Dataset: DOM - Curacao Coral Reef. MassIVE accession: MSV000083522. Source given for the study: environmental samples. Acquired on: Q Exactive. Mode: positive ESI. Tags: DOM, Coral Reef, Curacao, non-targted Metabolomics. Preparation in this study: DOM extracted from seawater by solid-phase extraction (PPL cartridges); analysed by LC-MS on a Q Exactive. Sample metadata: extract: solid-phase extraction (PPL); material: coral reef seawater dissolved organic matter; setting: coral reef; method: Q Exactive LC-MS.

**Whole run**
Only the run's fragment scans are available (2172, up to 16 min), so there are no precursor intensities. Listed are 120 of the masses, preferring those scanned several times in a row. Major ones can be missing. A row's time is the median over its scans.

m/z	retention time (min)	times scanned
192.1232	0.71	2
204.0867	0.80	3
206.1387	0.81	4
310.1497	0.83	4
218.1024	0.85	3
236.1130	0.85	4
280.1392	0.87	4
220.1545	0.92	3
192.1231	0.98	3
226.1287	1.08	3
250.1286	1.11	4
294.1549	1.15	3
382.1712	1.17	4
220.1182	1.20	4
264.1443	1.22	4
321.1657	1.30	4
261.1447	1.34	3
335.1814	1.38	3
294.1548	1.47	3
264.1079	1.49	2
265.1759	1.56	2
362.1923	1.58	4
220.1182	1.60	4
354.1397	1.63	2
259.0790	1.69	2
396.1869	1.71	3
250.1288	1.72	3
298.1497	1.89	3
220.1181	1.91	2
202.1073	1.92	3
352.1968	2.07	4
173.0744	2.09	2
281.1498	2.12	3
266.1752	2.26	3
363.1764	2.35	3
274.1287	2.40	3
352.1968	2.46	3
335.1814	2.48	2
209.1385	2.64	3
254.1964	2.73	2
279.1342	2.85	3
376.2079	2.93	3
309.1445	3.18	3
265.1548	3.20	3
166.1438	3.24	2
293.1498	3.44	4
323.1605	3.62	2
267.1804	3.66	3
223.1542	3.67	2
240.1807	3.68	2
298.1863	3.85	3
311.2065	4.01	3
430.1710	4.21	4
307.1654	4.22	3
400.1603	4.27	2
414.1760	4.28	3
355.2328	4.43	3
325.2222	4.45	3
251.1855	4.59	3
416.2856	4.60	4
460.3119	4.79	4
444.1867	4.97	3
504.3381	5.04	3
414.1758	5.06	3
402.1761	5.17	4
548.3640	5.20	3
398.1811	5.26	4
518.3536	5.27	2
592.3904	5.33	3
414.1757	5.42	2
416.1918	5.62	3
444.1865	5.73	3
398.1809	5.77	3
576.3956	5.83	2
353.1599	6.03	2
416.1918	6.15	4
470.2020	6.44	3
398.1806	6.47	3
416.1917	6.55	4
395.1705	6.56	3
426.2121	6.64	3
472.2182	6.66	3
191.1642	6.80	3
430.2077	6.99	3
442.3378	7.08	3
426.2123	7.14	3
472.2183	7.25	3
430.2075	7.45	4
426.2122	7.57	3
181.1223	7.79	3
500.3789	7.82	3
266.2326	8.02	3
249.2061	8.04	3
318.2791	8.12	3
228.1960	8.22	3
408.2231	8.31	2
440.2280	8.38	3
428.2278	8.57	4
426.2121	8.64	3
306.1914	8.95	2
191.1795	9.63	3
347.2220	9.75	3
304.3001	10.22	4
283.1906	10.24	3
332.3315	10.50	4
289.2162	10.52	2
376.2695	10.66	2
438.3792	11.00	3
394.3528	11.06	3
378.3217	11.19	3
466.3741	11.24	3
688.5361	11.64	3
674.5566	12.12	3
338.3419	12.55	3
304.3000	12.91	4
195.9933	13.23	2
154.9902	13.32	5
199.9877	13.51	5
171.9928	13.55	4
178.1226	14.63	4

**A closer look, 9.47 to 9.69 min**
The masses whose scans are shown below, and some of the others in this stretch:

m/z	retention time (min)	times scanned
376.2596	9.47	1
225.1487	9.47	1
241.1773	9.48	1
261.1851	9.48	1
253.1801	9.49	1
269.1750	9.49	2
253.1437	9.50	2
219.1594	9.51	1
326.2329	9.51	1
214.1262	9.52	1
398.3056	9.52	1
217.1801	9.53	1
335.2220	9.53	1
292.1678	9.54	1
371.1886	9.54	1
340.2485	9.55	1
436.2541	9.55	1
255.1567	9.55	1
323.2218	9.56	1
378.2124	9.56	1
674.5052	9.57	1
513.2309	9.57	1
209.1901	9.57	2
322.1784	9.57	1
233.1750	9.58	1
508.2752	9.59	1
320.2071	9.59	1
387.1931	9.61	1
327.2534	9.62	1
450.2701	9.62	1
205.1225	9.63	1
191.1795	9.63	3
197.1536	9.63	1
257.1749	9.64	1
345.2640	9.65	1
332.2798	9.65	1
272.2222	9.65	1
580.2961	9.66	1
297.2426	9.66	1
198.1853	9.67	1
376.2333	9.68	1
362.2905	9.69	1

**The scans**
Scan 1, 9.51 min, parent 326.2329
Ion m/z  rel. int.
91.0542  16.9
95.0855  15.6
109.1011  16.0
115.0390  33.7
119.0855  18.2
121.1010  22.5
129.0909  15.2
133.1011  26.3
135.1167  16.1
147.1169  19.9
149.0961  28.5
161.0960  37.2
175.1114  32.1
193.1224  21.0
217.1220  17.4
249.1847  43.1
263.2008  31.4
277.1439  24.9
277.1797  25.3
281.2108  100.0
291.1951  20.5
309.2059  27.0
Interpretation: The ion is C18H32NO4+.
Annotated peaks: m/z 309.2059 C18H29O4+ loss of NH3; m/z 291.1951 C18H27O3+ loss of H2O + NH3; m/z 281.2108 C17H29O3+ loss of CH3NO; m/z 277.1797 C17H25O3+; m/z 263.2008 C17H27O2+ loss of CH5NO2; m/z 249.1847 C16H25O2+ loss of C2H7NO2; m/z 193.1224 C12H17O2+; m/z 175.1114 C12H15O+; m/z 161.0960 C11H13O+; m/z 149.0961 C10H13O+; m/z 147.1169 C11H15+; m/z 135.1167 C10H15+; m/z 133.1011 C10H13+; m/z 129.0909 C7H13O2+; m/z 121.1010 C9H13+; m/z 119.0855 C9H11+; m/z 115.0390 C5H7O3+; m/z 109.1011 C8H13+; m/z 95.0855 C7H11+; m/z 91.0542 C7H7+

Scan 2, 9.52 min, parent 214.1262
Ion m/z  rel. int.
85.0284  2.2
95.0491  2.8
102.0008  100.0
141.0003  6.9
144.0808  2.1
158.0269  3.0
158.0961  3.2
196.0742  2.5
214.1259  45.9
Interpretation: Best structure, with high confidence: Octhilinone, CCCCCCCCn1sccc1=O (C11H19NOS, [M+H]+).
Structure candidates for C11H19NOS [M+H]+, most likely first: Octhilinone, CCCCCCCCn1sccc1=O (0.93); not listed (0.07)
Annotated peaks: m/z 214.1259 C11H20NOS+ precursor; m/z 102.0008 C3H4NOS+

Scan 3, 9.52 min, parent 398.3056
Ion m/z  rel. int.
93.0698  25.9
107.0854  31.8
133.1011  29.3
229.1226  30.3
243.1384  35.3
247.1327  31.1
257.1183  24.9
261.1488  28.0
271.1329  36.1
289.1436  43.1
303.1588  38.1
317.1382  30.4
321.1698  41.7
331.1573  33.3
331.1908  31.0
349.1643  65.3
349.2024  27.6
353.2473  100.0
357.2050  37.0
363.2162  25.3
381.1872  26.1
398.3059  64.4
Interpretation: Tentative composition C26H40NO2+.

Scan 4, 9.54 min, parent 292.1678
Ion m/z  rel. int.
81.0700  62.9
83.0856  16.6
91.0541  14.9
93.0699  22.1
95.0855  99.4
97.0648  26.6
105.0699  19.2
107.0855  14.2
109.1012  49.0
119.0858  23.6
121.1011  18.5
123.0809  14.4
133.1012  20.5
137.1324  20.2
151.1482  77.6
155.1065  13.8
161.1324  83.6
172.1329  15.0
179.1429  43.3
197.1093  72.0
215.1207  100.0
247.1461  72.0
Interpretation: Losses from the precursor: CH3NO to 247.1461, C2H8NO4P to 151.1482. Low-mass fragments fit 172.1329 C9H18NO2+, 161.1324 C12H17+, 155.1065 C9H15O2+, 151.1482 C11H19+, 137.1324 C10H17+, 133.1012 C10H13+, 123.0809 C8H11O+, 121.1011 C9H13+, 119.0858 C9H11+, 109.1012 C8H13+, 107.0855 C8H11+, 105.0699 C8H9+, 97.0648 C6H9O+, 95.0855 C7H11+, 93.0699 C7H9+, 91.0541 C7H7+, 83.0856 C6H11+, 81.0700 C6H9+. No confident formula. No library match.

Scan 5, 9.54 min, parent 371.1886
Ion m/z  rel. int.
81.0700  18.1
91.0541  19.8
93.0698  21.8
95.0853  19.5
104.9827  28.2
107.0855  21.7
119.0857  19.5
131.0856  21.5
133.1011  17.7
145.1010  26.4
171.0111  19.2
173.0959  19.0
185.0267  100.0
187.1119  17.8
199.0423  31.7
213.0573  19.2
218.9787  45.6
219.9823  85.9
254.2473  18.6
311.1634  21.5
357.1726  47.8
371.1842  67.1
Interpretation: Low-mass fragments fit 145.1010 C11H13+, 133.1011 C10H13+, 131.0856 C10H11+, 119.0857 C9H11+, 107.0855 C8H11+, 95.0853 C7H11+, 93.0698 C7H9+, 91.0541 C7H7+, 81.0700 C6H9+. Often a marker: 91.0541 (benzyl or tropylium); isomers are possible. No confident formula. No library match.

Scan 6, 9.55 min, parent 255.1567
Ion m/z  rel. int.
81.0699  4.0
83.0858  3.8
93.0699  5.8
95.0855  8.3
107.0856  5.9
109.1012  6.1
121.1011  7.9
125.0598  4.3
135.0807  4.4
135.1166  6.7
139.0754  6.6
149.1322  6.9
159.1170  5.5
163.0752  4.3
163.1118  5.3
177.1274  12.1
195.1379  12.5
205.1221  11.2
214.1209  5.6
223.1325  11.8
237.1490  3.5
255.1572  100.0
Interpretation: Tentative composition C12H24NaO4+. This ion alone may not settle the call.
Annotated peaks: m/z 255.1572 C12H24NaO4+ precursor; m/z 195.1379 C12H19O2+; m/z 177.1274 C12H17O+; m/z 163.1118 C11H15O+; m/z 159.1170 C12H15+; m/z 149.1322 C11H17+; m/z 139.0754 C8H11O2+; m/z 135.1166 C10H15+; m/z 135.0807 C9H11O+; m/z 125.0598 C7H9O2+; m/z 121.1011 C9H13+; m/z 109.1012 C8H13+; m/z 107.0856 C8H11+; m/z 95.0855 C7H11+; m/z 93.0699 C7H9+; m/z 83.0858 C6H11+; m/z 81.0699 C6H9+

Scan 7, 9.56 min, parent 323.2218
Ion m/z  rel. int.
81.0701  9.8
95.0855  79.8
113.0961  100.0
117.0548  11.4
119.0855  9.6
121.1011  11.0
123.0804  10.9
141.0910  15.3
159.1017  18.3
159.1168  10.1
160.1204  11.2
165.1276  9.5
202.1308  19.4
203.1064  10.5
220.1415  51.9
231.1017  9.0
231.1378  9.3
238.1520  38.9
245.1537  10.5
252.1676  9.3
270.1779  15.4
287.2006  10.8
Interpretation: Tentative composition C19H31O4+.
Annotated peaks: m/z 287.2006 C19H27O2+ loss of 2 H2O; m/z 245.1537 C16H21O2+; m/z 165.1276 C11H17O+; m/z 159.1168 C12H15+; m/z 159.1017 C8H15O3+; m/z 141.0910 C8H13O2+; m/z 123.0804 C8H11O+; m/z 121.1011 C9H13+; m/z 119.0855 C9H11+; m/z 117.0548 C5H9O3+; m/z 113.0961 C7H13O+; m/z 95.0855 C7H11+; m/z 81.0701 C6H9+

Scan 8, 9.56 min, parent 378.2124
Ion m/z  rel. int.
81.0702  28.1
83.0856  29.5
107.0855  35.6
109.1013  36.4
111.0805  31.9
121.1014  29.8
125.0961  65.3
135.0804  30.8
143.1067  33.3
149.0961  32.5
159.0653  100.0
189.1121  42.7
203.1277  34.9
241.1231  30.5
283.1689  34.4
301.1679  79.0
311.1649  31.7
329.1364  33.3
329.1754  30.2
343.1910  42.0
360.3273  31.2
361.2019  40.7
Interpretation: C17H32NO8+; most likely C17H28O8 as [M+NH4]+. No structure assigned. This scan alone may not settle the call.
Annotated peaks: m/z 203.1277 C10H19O4+; m/z 189.1121 C9H17O4+; m/z 159.0653 C7H11O4+; m/z 149.0961 C10H13O+; m/z 143.1067 C8H15O2+; m/z 135.0804 C9H11O+; m/z 125.0961 C8H13O+; m/z 121.1014 C9H13+; m/z 111.0805 C7H11O+; m/z 109.1013 C8H13+; m/z 107.0855 C8H11+; m/z 83.0856 C6H11+; m/z 81.0702 C6H9+

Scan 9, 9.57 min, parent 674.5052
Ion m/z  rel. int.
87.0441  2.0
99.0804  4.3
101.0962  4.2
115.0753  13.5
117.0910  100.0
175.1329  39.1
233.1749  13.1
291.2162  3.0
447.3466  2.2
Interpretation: [M+NH4]+ of C33H68O12, probably PPG (11), CC(O)COC(C)COC(C)COC(C)COC(C)COC(C)COC(C)COC(C)COC(C)COC(C)COC(C)CO. Class: Organooxygen compounds.
Structure candidates for C33H68O12 [M+NH4]+, most likely first: PPG (11), CC(O)COC(C)COC(C)COC(C)COC(C)COC(C)COC(C)COC(C)COC(C)COC(C)COC(C)CO (0.71); not listed (0.29)
Annotated peaks: m/z 233.1749 C12H25O4+; m/z 175.1329 C9H19O3+; m/z 117.0910 C6H13O2+; m/z 115.0753 C6H11O2+; m/z 101.0962 C6H13O+; m/z 99.0804 C6H11O+

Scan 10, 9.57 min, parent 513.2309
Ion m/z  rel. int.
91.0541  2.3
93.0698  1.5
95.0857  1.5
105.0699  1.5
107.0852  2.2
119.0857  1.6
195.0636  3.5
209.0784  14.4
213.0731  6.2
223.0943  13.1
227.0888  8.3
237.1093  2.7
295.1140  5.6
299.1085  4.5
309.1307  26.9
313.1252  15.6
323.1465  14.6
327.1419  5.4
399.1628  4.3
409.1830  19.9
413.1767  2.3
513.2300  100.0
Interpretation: C23H38NaO11+; most likely C23H38O11 as [M+Na]+. No structure assigned.
Annotated peaks: m/z 513.2300 C23H38NaO11+ precursor; m/z 409.1830 C19H30NaO8+; m/z 399.1628 C17H28NaO9+; m/z 327.1419 C14H24NaO7+; m/z 323.1465 C15H24NaO6+; m/z 313.1252 C13H22NaO7+; m/z 309.1307 C14H22NaO6+; m/z 237.1093 C11H18NaO4+; m/z 227.0888 C9H16NaO5+; m/z 223.0943 C10H16NaO4+; m/z 213.0731 C8H14NaO5+; m/z 209.0784 C9H14NaO4+; m/z 195.0636 C8H12NaO4+; m/z 119.0857 C9H11+; m/z 107.0852 C8H11+; m/z 105.0699 C8H9+; m/z 95.0857 C7H11+; m/z 93.0698 C7H9+; m/z 91.0541 C7H7+

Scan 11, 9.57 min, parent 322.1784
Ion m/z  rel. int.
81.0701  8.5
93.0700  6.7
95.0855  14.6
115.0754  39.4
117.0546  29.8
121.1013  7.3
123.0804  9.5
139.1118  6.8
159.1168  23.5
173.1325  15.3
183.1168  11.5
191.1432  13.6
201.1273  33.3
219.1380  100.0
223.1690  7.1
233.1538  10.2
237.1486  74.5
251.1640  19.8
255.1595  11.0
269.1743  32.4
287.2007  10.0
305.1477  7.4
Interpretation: Low-mass fragments fit 173.1325 C13H17+, 159.1168 C12H15+, 139.1118 C9H15O+, 123.0804 C8H11O+, 121.1013 C9H13+, 117.0546 C5H9O3+, 115.0754 C6H11O2+, 95.0855 C7H11+, 93.0700 C7H9+, 81.0701 C6H9+. No confident formula. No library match.

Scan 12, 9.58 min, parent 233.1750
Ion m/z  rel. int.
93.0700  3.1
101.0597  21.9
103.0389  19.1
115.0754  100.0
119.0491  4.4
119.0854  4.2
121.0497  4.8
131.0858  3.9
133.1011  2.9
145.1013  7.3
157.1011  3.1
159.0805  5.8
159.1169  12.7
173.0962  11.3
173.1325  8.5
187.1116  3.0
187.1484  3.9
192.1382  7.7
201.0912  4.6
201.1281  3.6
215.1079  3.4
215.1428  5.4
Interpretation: C12H25O4+; most likely C12H24O4 as [M+H]+. No structure assigned.
Annotated peaks: m/z 145.1013 C11H13+; m/z 121.0497 C4H9O4+; m/z 119.0854 C9H11+; m/z 115.0754 C6H11O2+; m/z 103.0389 C4H7O3+; m/z 101.0597 C5H9O2+

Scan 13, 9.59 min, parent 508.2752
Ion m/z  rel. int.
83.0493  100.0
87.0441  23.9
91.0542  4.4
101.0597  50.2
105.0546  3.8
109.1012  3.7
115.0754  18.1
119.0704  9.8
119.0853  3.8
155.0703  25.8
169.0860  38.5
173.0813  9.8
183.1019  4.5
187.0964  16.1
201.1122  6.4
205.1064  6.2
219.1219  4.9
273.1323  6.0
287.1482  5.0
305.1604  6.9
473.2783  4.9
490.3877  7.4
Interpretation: Elutes with scan 10, and the two masses fit one molecule, C23H38O11, as [M+Na]+ there and [M+NH4]+ here. The ion is then C23H42NO11+.
Annotated peaks: m/z 305.1604 C14H25O7+; m/z 287.1482 C14H23O6+; m/z 273.1323 C13H21O6+; m/z 219.1219 C10H19O5+; m/z 205.1064 C9H17O5+; m/z 201.1122 C10H17O4+; m/z 187.0964 C9H15O4+; m/z 183.1019 C10H15O3+; m/z 173.0813 C8H13O4+; m/z 169.0860 C9H13O3+; m/z 155.0703 C8H11O3+; m/z 119.0704 C5H11O3+; m/z 115.0754 C6H11O2+; m/z 101.0597 C5H9O2+; m/z 91.0542 C7H7+; m/z 87.0441 C4H7O2+; m/z 83.0493 C5H7O+

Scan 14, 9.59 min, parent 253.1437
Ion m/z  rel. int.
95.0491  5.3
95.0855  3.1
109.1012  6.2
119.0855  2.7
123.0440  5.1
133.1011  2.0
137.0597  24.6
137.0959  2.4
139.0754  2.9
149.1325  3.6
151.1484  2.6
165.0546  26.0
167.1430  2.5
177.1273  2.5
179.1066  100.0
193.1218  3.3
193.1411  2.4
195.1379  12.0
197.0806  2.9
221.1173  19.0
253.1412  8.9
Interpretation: C14H21O4+; most likely C14H20O4 as [M+H]+. No structure assigned.
Annotated peaks: m/z 253.1412 C14H21O4+ precursor; m/z 221.1173 C13H17O3+ loss of CH4O; m/z 195.1379 C12H19O2+ loss of C2H2O2; m/z 179.1066 C11H15O2+ loss of C3H6O2; m/z 165.0546 C9H9O3+ loss of C5H12O; m/z 137.0597 C8H9O2+; m/z 123.0440 C7H7O2+; m/z 109.1012 C8H13+; m/z 95.0491 C6H7O+

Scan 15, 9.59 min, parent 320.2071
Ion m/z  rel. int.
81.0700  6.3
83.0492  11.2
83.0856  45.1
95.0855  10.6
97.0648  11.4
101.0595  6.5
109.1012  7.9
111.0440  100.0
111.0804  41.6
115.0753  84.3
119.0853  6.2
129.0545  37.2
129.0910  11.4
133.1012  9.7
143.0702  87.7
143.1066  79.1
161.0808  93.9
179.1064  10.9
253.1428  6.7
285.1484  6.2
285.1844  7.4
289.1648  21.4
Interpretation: C15H30NO6+; most likely C15H26O6 as [M+NH4]+. No structure assigned.
Annotated peaks: m/z 289.1648 C14H25O6+ loss of CH5N; m/z 253.1428 C14H21O4+; m/z 161.0808 C7H13O4+; m/z 143.1066 C8H15O2+; m/z 143.0702 C7H11O3+; m/z 133.1012 C10H13+; m/z 129.0910 C7H13O2+; m/z 129.0545 C6H9O3+; m/z 119.0853 C9H11+; m/z 115.0753 C6H11O2+; m/z 111.0804 C7H11O+; m/z 111.0440 C6H7O2+; m/z 109.1012 C8H13+; m/z 101.0595 C5H9O2+; m/z 97.0648 C6H9O+; m/z 95.0855 C7H11+; m/z 83.0856 C6H11+; m/z 83.0492 C5H7O+; m/z 81.0700 C6H9+

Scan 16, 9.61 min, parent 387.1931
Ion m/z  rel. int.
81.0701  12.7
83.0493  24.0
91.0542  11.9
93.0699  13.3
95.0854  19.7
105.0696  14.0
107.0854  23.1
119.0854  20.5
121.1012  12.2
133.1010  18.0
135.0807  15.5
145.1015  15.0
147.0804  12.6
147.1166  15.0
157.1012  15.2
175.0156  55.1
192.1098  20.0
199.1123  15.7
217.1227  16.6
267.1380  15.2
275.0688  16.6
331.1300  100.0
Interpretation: Tentative composition C21H27N2O5+. This scan alone may not settle the call.
Annotated peaks: m/z 267.1380 C18H19O2+; m/z 217.1227 C14H17O2+; m/z 199.1123 C14H15O+; m/z 157.1012 C12H13+; m/z 147.1166 C11H15+; m/z 147.0804 C10H11O+; m/z 145.1015 C11H13+; m/z 135.0807 C9H11O+; m/z 133.1010 C10H13+; m/z 121.1012 C9H13+; m/z 119.0854 C9H11+; m/z 107.0854 C8H11+; m/z 105.0696 C8H9+; m/z 95.0854 C7H11+; m/z 93.0699 C7H9+; m/z 91.0542 C7H7+; m/z 83.0493 C5H7O+; m/z 81.0701 C6H9+

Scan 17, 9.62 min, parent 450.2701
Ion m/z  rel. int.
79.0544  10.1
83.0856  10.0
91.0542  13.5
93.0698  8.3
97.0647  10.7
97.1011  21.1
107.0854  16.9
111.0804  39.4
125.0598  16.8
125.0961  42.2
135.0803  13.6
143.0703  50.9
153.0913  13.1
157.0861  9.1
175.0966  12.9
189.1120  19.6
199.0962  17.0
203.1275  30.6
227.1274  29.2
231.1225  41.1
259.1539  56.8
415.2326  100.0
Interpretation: Tentative composition C21H40NO9+.
Annotated peaks: m/z 415.2326 C21H35O8+ loss of H2O + NH3; m/z 259.1539 C13H23O5+; m/z 231.1225 C11H19O5+; m/z 227.1274 C12H19O4+; m/z 203.1275 C10H19O4+; m/z 199.0962 C10H15O4+; m/z 189.1120 C9H17O4+; m/z 175.0966 C8H15O4+; m/z 157.0861 C8H13O3+; m/z 153.0913 C9H13O2+; m/z 143.0703 C7H11O3+; m/z 135.0803 C9H11O+; m/z 125.0961 C8H13O+; m/z 125.0598 C7H9O2+; m/z 111.0804 C7H11O+; m/z 107.0854 C8H11+; m/z 97.1011 C7H13+; m/z 97.0647 C6H9O+; m/z 93.0698 C7H9+; m/z 91.0542 C7H7+; m/z 83.0856 C6H11+; m/z 79.0544 C6H7+

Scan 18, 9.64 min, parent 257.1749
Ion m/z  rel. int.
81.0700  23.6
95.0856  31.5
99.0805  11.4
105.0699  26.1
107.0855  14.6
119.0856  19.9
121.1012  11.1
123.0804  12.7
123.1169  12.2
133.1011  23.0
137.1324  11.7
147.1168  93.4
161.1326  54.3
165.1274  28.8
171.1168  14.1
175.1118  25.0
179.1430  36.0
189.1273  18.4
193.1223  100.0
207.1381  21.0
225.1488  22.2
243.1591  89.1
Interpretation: The ion is C14H25O4+. This ion alone may not settle the call.
Annotated peaks: m/z 243.1591 C13H23O4+ loss of CH2; m/z 225.1488 C13H21O3+ loss of CH4O; m/z 207.1381 C13H19O2+; m/z 193.1223 C12H17O2+; m/z 189.1273 C13H17O+; m/z 179.1430 C12H19O+ loss of C2H6O3; m/z 175.1118 C12H15O+; m/z 171.1168 C13H15+; m/z 165.1274 C11H17O+ loss of C3H8O3; m/z 161.1326 C12H17+; m/z 147.1168 C11H15+; m/z 137.1324 C10H17+; m/z 133.1011 C10H13+; m/z 123.1169 C9H15+; m/z 123.0804 C8H11O+; m/z 121.1012 C9H13+; m/z 119.0856 C9H11+; m/z 107.0855 C8H11+; m/z 105.0699 C8H9+; m/z 99.0805 C6H11O+; m/z 95.0856 C7H11+; m/z 81.0700 C6H9+

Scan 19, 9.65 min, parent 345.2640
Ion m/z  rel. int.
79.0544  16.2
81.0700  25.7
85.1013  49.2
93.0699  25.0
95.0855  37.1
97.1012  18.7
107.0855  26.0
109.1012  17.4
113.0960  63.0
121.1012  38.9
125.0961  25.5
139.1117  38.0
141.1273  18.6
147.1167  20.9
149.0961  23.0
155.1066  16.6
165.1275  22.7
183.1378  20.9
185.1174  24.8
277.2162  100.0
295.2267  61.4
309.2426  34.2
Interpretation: Tentatively the lipid FA 18:1;O3 methyl ester (C19H36O5, [M+H]+).
Annotated peaks: m/z 309.2426 C19H33O3+ loss of 2 H2O; m/z 295.2267 C18H31O3+; m/z 277.2162 C18H29O2+; m/z 185.1174 C10H17O3+; m/z 183.1378 C11H19O2+; m/z 165.1275 C11H17O+; m/z 155.1066 C9H15O2+; m/z 149.0961 C10H13O+; m/z 147.1167 C11H15+; m/z 141.1273 C9H17O+; m/z 139.1117 C9H15O+; m/z 125.0961 C8H13O+; m/z 121.1012 C9H13+; m/z 113.0960 C7H13O+; m/z 109.1012 C8H13+; m/z 107.0855 C8H11+; m/z 97.1012 C7H13+; m/z 95.0855 C7H11+; m/z 93.0699 C7H9+; m/z 85.1013 C6H13+; m/z 81.0700 C6H9+; m/z 79.0544 C6H7+

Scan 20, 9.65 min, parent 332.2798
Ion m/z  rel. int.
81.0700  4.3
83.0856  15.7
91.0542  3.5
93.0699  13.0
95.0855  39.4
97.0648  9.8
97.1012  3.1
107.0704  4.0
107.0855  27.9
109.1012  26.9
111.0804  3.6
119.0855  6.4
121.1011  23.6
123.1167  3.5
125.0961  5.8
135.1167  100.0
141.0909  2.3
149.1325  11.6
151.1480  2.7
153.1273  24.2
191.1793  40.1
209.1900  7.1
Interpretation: C18H38NO4+; most likely C18H34O4 as [M+NH4]+. No structure assigned.
Structure candidates for C18H34O4 [M+NH4]+, most likely first: CC(C)CC(C)(C#CC(C)(CC(C)C)OCCO)OCCO (0.29); not listed (0.71)
Annotated peaks: m/z 153.1273 C10H17O+; m/z 149.1325 C11H17+; m/z 135.1167 C10H15+; m/z 125.0961 C8H13O+; m/z 121.1011 C9H13+; m/z 119.0855 C9H11+; m/z 109.1012 C8H13+; m/z 107.0855 C8H11+; m/z 97.0648 C6H9O+; m/z 95.0855 C7H11+; m/z 93.0699 C7H9+; m/z 83.0856 C6H11+; m/z 81.0700 C6H9+

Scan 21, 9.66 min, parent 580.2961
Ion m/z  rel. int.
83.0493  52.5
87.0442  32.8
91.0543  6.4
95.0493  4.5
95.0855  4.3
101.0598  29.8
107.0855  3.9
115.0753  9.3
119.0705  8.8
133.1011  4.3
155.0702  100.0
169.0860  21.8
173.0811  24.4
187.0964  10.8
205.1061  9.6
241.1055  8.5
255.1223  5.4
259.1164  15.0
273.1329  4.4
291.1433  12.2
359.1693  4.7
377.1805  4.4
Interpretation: C26H46NO13+; most likely C26H42O13 as [M+NH4]+. No structure assigned.
Annotated peaks: m/z 377.1805 C17H29O9+; m/z 359.1693 C17H27O8+; m/z 291.1433 C13H23O7+; m/z 273.1329 C13H21O6+; m/z 255.1223 C13H19O5+; m/z 205.1061 C9H17O5+; m/z 187.0964 C9H15O4+; m/z 173.0811 C8H13O4+; m/z 169.0860 C9H13O3+; m/z 155.0702 C8H11O3+; m/z 133.1011 C10H13+; m/z 119.0705 C5H11O3+; m/z 115.0753 C6H11O2+; m/z 101.0598 C5H9O2+; m/z 95.0855 C7H11+; m/z 95.0493 C6H7O+; m/z 91.0543 C7H7+; m/z 87.0442 C4H7O2+; m/z 83.0493 C5H7O+

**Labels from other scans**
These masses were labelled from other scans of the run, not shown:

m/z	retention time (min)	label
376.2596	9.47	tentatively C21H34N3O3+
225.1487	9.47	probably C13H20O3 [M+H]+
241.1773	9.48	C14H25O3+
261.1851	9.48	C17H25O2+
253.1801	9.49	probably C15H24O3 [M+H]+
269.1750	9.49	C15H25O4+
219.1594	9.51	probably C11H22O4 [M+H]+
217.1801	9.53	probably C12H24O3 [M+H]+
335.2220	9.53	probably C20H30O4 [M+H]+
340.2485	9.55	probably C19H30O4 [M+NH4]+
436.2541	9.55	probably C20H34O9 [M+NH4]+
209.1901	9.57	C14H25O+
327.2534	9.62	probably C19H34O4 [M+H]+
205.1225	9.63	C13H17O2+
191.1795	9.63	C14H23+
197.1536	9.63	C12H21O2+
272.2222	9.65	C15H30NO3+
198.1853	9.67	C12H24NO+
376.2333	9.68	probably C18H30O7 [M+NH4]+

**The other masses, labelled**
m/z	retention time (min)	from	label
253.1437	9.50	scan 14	probably C14H20O4 [M+H]+
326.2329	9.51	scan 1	C18H32NO4+
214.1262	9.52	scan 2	Octhilinone, C11H19NOS [M+H]+, usually a lab contaminant
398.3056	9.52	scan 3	tentatively C26H40NO2+
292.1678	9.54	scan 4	unknown
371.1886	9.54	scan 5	unknown
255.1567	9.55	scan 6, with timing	probably [M+Na]+ of the molecule that gives 233.1750 (C12H24O4)
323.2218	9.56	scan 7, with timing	probably [M+H]+ of the molecule that gives 340.2485 (C19H30O4)
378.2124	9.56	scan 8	probably C17H28O8 [M+NH4]+
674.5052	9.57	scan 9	likely PPG (11), C33H68O12 [M+NH4]+, usually a lab contaminant
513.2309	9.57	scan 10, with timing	probably [M+Na]+ of the molecule that gives 508.2752 (C23H38O11)
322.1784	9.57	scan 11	unknown
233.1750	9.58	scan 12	probably C12H24O4 [M+H]+
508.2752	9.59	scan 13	probably C23H38O11 [M+NH4]+
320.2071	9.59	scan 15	probably C15H26O6 [M+NH4]+
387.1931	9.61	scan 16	tentatively C21H27N2O5+
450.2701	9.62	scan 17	tentatively C21H40NO9+
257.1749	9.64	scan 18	probably C14H25O4+
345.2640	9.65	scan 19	tentatively FA 18:1;O3 methyl ester, C19H36O5 [M+H]+
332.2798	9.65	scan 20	probably C18H34O4 [M+NH4]+
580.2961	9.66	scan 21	probably C26H42O13 [M+NH4]+
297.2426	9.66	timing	probably [M+H-H2O]+ of the molecule that gives 332.2798 (C18H34O4)
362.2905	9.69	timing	probably [M+NH4]+ of the molecule that gives 345.2640 (tentatively FA 18:1;O3 methyl ester)

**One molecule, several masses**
- At 9.55 min, 2 masses probably come from one molecule, C19H30O4: 340.2485 [M+NH4]+ and 323.2218 [M+H]+.
- At 9.58 min, 2 masses probably come from one molecule, C12H24O4: 233.1750 [M+H]+ and 255.1567 [M+Na]+.
- At 9.59 min, 2 masses probably come from one molecule, C23H38O11: 508.2752 [M+NH4]+ and 513.2309 [M+Na]+.
- At 9.65 min, 2 masses probably come from one molecule, tentatively FA 18:1;O3 methyl ester (C19H36O5): 345.2640 [M+H]+ and 362.2905 [M+NH4]+.
- At 9.65 min, 2 masses probably come from one molecule, C18H34O4: 332.2798 [M+NH4]+ and 297.2426 [M+H-H2O]+.